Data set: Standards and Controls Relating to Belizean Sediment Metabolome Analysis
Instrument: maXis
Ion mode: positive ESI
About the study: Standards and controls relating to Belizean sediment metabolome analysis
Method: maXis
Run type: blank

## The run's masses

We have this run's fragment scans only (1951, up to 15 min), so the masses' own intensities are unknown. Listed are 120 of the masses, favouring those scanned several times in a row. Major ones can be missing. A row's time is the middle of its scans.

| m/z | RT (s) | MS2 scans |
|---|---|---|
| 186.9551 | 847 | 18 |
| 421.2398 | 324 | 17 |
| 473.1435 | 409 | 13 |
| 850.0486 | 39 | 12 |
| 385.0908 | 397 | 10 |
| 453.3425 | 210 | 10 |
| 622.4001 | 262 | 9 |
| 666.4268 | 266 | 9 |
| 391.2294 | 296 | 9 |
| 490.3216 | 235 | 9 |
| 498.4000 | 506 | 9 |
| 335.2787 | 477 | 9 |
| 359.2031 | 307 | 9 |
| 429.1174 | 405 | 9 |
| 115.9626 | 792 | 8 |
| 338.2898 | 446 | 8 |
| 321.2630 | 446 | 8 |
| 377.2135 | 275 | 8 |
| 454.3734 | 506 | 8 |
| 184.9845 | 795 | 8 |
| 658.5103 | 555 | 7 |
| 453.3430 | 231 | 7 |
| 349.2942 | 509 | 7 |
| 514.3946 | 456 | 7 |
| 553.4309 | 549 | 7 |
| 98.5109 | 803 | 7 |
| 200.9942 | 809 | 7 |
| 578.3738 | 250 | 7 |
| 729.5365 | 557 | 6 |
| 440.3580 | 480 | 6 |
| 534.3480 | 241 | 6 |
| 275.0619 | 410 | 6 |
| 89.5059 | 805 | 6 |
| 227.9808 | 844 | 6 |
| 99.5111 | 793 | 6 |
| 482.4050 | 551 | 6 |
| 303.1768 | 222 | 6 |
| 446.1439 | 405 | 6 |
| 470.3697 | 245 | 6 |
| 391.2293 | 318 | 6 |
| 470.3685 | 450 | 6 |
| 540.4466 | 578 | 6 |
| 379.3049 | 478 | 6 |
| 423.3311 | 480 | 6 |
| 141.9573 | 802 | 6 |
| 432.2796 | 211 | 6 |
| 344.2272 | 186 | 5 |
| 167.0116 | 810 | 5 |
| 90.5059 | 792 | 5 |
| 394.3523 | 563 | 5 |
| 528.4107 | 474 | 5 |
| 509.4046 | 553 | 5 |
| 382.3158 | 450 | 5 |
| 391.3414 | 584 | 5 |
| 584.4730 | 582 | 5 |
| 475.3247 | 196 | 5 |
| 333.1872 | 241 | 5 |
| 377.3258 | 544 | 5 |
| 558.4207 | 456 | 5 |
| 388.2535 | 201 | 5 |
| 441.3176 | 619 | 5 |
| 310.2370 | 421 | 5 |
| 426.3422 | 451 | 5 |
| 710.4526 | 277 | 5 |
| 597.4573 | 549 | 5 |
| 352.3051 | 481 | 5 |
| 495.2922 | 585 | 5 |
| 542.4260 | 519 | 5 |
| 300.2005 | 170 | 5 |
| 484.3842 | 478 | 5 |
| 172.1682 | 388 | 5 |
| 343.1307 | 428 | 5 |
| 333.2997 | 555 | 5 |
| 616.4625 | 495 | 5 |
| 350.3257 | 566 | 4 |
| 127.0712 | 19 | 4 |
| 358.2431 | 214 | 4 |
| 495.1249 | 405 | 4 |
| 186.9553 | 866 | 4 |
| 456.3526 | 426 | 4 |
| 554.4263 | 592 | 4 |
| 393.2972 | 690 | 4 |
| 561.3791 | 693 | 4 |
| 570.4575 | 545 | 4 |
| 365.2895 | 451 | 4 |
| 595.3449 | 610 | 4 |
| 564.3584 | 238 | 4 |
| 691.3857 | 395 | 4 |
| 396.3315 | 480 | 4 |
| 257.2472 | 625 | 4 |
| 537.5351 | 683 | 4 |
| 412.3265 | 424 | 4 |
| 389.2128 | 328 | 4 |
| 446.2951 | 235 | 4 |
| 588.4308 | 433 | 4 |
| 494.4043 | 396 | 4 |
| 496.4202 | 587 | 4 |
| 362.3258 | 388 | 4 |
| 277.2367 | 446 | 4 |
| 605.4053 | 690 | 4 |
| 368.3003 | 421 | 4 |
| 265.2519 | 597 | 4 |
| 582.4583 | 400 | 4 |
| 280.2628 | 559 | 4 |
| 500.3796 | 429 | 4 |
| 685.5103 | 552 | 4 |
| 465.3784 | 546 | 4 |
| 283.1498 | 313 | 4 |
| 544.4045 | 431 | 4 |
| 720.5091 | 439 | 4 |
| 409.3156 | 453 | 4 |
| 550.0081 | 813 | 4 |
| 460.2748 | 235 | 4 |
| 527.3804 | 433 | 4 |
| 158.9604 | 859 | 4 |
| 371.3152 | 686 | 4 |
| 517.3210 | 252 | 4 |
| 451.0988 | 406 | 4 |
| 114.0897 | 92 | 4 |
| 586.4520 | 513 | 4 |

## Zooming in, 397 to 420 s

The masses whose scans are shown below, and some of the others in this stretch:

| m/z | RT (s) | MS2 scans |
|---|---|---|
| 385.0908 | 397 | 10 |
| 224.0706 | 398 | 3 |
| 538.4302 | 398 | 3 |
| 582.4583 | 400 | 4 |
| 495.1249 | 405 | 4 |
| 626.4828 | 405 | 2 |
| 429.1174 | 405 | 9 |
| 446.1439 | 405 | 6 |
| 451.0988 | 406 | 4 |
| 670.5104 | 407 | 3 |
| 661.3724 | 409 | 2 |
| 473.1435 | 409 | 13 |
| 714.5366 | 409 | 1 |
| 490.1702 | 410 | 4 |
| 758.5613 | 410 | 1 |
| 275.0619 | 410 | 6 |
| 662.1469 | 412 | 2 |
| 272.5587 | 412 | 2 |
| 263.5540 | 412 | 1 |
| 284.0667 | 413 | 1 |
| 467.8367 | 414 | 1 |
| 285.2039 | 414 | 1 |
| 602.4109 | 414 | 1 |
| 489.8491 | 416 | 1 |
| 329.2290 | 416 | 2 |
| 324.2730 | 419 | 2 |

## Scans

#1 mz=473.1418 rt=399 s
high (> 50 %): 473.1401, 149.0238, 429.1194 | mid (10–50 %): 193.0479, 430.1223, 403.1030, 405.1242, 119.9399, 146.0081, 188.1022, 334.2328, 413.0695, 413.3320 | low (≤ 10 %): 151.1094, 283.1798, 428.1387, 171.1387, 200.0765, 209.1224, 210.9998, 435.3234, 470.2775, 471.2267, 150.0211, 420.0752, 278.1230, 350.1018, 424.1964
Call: Tentative composition C24H25O10+. This scan alone may not settle the call.

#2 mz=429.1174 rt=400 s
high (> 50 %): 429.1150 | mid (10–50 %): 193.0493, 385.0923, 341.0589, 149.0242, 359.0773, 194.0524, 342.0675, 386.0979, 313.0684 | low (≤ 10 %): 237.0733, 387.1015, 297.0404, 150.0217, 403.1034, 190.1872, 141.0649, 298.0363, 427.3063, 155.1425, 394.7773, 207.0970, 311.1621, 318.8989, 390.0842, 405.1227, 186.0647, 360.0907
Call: Tentative composition C22H21O9+. This scan alone may not settle the call.

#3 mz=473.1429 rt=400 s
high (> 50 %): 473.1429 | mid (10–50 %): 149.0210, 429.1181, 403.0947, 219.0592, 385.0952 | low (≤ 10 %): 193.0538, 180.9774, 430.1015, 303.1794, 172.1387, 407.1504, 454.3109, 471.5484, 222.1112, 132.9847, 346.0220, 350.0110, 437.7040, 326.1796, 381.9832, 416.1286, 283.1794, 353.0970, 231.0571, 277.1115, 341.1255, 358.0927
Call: Tentative composition C24H25O10+. This scan alone may not settle the call.

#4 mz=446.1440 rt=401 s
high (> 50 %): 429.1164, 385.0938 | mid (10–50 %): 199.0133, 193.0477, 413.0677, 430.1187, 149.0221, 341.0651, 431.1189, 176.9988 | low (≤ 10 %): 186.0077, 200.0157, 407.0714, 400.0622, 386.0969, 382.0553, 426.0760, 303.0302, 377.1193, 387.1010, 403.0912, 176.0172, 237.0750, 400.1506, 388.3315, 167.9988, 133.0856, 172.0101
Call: The ion is C22H24NO9+. This scan alone may not settle the call.

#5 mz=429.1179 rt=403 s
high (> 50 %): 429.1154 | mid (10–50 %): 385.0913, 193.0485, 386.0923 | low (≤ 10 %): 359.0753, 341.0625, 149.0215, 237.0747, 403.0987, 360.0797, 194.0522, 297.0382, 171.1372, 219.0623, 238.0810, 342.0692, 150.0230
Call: C22H21O9+; most likely C22H20O9 as [M+H]+. No structure assigned.

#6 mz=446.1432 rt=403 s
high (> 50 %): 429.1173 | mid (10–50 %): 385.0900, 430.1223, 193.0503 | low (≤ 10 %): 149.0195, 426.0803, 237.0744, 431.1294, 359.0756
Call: Appears at about the same time as scan 5, and together they fit one molecule, C22H20O9, as [M+H]+ there and [M+NH4]+ here. So this ion is probably C22H24NO9+.

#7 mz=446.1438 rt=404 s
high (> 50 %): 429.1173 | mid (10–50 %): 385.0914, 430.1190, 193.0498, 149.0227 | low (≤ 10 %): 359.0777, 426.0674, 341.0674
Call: Comes out with scan 5, and the two masses fit one molecule, C22H20O9, as [M+H]+ there and [M+NH4]+ here. That would make the ion C22H24NO9+.

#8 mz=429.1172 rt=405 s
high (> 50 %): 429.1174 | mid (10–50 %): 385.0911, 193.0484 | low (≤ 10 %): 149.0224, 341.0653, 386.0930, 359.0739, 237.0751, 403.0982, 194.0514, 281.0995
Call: The ion is C22H21O9+. This scan alone may not settle the call.

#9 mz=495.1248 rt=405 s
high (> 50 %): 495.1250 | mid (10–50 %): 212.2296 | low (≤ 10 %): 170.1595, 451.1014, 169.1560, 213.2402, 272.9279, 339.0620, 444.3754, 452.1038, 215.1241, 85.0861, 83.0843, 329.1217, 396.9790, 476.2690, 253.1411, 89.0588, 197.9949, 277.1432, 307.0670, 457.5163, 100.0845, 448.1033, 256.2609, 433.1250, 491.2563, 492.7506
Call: Tentative composition C24H24NaO10+. This ion alone may not settle the call.

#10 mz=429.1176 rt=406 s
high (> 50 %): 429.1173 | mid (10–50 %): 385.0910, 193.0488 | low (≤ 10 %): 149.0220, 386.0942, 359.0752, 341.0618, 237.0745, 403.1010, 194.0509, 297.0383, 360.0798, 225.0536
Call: C22H21O9+; most likely C22H20O9 as [M+H]+. No structure assigned. (p = 0.89).
Assigned peaks: 149.0220 C8H5O3+; 193.0488 C10H9O4+; 225.0536 C14H9O3+; 237.0745 C12H13O5+ (C10H8O4 lost); 297.0383 C16H9O6+ (C6H12O3 lost); 341.0618 C18H13O7+ (C4H8O2 lost); 359.0752 C18H15O8+ (C4H6O lost); 403.1010 C20H19O9+ (C2H2 lost); 429.1173 precursor

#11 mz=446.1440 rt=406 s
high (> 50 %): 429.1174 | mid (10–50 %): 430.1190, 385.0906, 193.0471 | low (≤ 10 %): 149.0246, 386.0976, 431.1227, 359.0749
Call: Comes out with scan 5, and together they fit one molecule, C22H20O9, as [M+H]+ there and [M+NH4]+ here. That would make the ion C22H24NO9+.

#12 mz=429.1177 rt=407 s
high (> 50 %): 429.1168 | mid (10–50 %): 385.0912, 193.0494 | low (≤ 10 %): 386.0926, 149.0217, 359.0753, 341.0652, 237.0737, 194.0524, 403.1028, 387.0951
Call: The ion is C22H21O9+. This scan alone may not settle the call.

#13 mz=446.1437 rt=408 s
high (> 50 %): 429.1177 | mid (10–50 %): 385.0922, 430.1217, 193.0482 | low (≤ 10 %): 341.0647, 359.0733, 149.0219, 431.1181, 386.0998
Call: Elutes with scan 5, and together they fit one molecule, C22H20O9, as [M+H]+ there and [M+NH4]+ here. The ion is then C22H24NO9+.

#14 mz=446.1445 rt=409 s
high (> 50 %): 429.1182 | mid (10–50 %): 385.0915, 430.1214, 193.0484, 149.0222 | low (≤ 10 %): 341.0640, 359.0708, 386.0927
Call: Comes out with scan 5, and the two masses fit one molecule, C22H20O9, as [M+H]+ there and [M+NH4]+ here. The ion is then C22H24NO9+.

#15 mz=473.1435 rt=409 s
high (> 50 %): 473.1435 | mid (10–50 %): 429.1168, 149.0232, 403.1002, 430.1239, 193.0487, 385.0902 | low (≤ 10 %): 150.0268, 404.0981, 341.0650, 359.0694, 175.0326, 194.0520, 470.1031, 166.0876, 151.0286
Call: Tentatively O=C1OCCOCCOC(=O)c2cccc(c2)C(=O)OCCOCCOC(=O)c2cccc1c2 or a related isomer (C24H24O10, [M+H]+). (p = 0.51).
Assigned peaks: 149.0232 C8H5O3+; 193.0487 C10H9O4+; 385.0902 C20H17O8+ (C4H8O2 lost); 403.1002 C20H19O9+ (C4H6O lost); 429.1168 C22H21O9+ (C2H4O lost); 430.1239 C22H22O9+•; 473.1435 precursor

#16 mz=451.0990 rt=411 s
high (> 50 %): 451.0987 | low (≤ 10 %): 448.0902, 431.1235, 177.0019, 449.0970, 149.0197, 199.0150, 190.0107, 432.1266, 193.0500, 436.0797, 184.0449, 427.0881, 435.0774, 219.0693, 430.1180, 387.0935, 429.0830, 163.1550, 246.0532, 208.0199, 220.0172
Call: Comes out with scan 5, and the two masses fit one molecule, C22H20O9, as [M+H]+ there and [M+Na]+ here. That would make the ion C22H20NaO9+.

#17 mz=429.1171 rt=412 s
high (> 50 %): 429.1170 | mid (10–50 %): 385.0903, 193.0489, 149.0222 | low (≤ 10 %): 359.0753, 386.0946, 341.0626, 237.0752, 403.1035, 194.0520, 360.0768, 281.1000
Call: C22H21O9+; most likely C22H20O9 as [M+H]+. No structure assigned. (p = 0.82).
Assigned peaks: 149.0222 C8H5O3+; 193.0489 C10H9O4+; 281.1000 C14H17O6+ (C8H4O3 lost); 341.0626 C18H13O7+ (C4H8O2 lost); 385.0903 C20H17O8+ (C2H4O lost); 429.1170 precursor
Possible structures for C22H20O9 [M+H]+ (probability): O=C1OCCOCCOC(=O)c2cccc(c2)C(=O)OCCOC(=O)c2cccc1c2 0.27; O=C1OCCOCCOC(=O)c2ccc(cc2)C(=O)OCCOC(=O)c2ccc1cc2 0.27; none of these 0.46

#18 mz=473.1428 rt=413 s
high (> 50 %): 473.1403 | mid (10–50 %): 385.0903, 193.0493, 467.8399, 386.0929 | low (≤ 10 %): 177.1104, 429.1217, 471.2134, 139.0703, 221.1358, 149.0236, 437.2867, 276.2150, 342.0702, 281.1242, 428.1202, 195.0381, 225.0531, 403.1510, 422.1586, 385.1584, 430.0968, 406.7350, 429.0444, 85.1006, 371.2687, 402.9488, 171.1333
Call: Tentative composition C24H25O10+. This scan alone may not settle the call.

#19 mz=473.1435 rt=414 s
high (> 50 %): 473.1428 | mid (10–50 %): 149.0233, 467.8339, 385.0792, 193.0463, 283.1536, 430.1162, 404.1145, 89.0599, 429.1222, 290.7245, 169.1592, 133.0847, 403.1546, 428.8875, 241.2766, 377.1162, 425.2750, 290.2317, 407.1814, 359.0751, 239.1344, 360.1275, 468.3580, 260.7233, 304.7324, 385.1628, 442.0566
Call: Tentative composition C24H25O10+. This scan alone may not settle the call. Some main peaks are unassigned, so the spectrum may be mixed.

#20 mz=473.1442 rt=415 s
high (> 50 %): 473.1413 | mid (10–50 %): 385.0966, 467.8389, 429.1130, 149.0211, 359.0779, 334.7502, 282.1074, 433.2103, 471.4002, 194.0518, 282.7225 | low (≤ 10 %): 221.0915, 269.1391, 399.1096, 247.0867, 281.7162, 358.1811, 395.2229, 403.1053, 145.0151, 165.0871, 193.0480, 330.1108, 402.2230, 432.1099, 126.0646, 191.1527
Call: Tentative composition C24H25O10+. This scan alone may not settle the call. Some main peaks are unassigned, so the spectrum may be mixed.

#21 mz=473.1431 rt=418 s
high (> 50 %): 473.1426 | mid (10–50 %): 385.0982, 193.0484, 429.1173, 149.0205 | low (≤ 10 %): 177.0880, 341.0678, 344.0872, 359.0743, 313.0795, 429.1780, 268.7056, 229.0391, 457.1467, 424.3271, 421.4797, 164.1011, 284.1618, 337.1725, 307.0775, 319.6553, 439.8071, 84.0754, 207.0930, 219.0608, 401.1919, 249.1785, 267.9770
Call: Tentative composition C24H25O10+. This scan alone may not settle the call.

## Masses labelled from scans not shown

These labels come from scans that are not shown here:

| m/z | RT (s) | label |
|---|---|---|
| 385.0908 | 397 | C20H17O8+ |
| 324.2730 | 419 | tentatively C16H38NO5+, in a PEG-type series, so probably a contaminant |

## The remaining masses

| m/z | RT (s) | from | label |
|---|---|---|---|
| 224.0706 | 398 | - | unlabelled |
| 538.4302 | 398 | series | probably an ethoxylated polymer, in a series with steps of C2H4O |
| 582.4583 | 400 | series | probably an ethoxylated polymer, in a series with steps of C2H4O |
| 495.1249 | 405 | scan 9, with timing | probably [M+Na]+ of the molecule that gives 473.1435 (C24H24O10), usually a lab contaminant |
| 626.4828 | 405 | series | probably an ethoxylated polymer, in a series with steps of C2H4O |
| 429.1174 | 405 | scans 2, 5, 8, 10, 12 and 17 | probably C22H20O9 [M+H]+ |
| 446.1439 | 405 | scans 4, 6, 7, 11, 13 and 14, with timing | probably [M+NH4]+ of the molecule that gives 429.1174 (C22H20O9) |
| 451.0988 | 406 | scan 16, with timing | probably [M+Na]+ of the molecule that gives 429.1174 (C22H20O9) |
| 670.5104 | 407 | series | probably an ethoxylated polymer, in a series with steps of C2H4O |
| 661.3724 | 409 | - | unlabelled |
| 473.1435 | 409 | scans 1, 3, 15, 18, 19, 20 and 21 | tentatively O=C1OCCOCCOC(=O)c2cccc(c2)C(=O)OCCOCCOC(=O)c2cccc1c2 or an isomer, C24H24O10 [M+H]+, usually a lab contaminant |
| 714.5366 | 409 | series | probably an ethoxylated polymer, in a series with steps of C2H4O |
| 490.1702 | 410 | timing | probably [M+NH4]+ of the molecule that gives 473.1435 (C24H24O10), usually a lab contaminant |
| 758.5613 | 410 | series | probably an ethoxylated polymer, in a series with steps of C2H4O |
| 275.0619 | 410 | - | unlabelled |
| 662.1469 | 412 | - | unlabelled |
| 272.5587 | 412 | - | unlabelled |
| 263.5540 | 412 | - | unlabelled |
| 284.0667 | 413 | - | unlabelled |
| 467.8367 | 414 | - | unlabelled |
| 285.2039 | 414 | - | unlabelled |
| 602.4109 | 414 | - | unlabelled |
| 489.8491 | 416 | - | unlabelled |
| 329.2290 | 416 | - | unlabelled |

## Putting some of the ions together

- At 405 s, 3 masses probably come from one molecule, C22H20O9: 429.1174 [M+H]+, 451.0988 [M+Na]+ and 446.1439 [M+NH4]+.
- At 409 s, 3 masses probably come from one molecule, tentatively O=C1OCCOCCOC(=O)c2cccc(c2)C(=O)OCCOCCOC(=O)c2cccc1c2 or an isomer (C24H24O10), usually a lab contaminant: 473.1435 [M+H]+, 495.1249 [M+Na]+ and 490.1702 [M+NH4]+.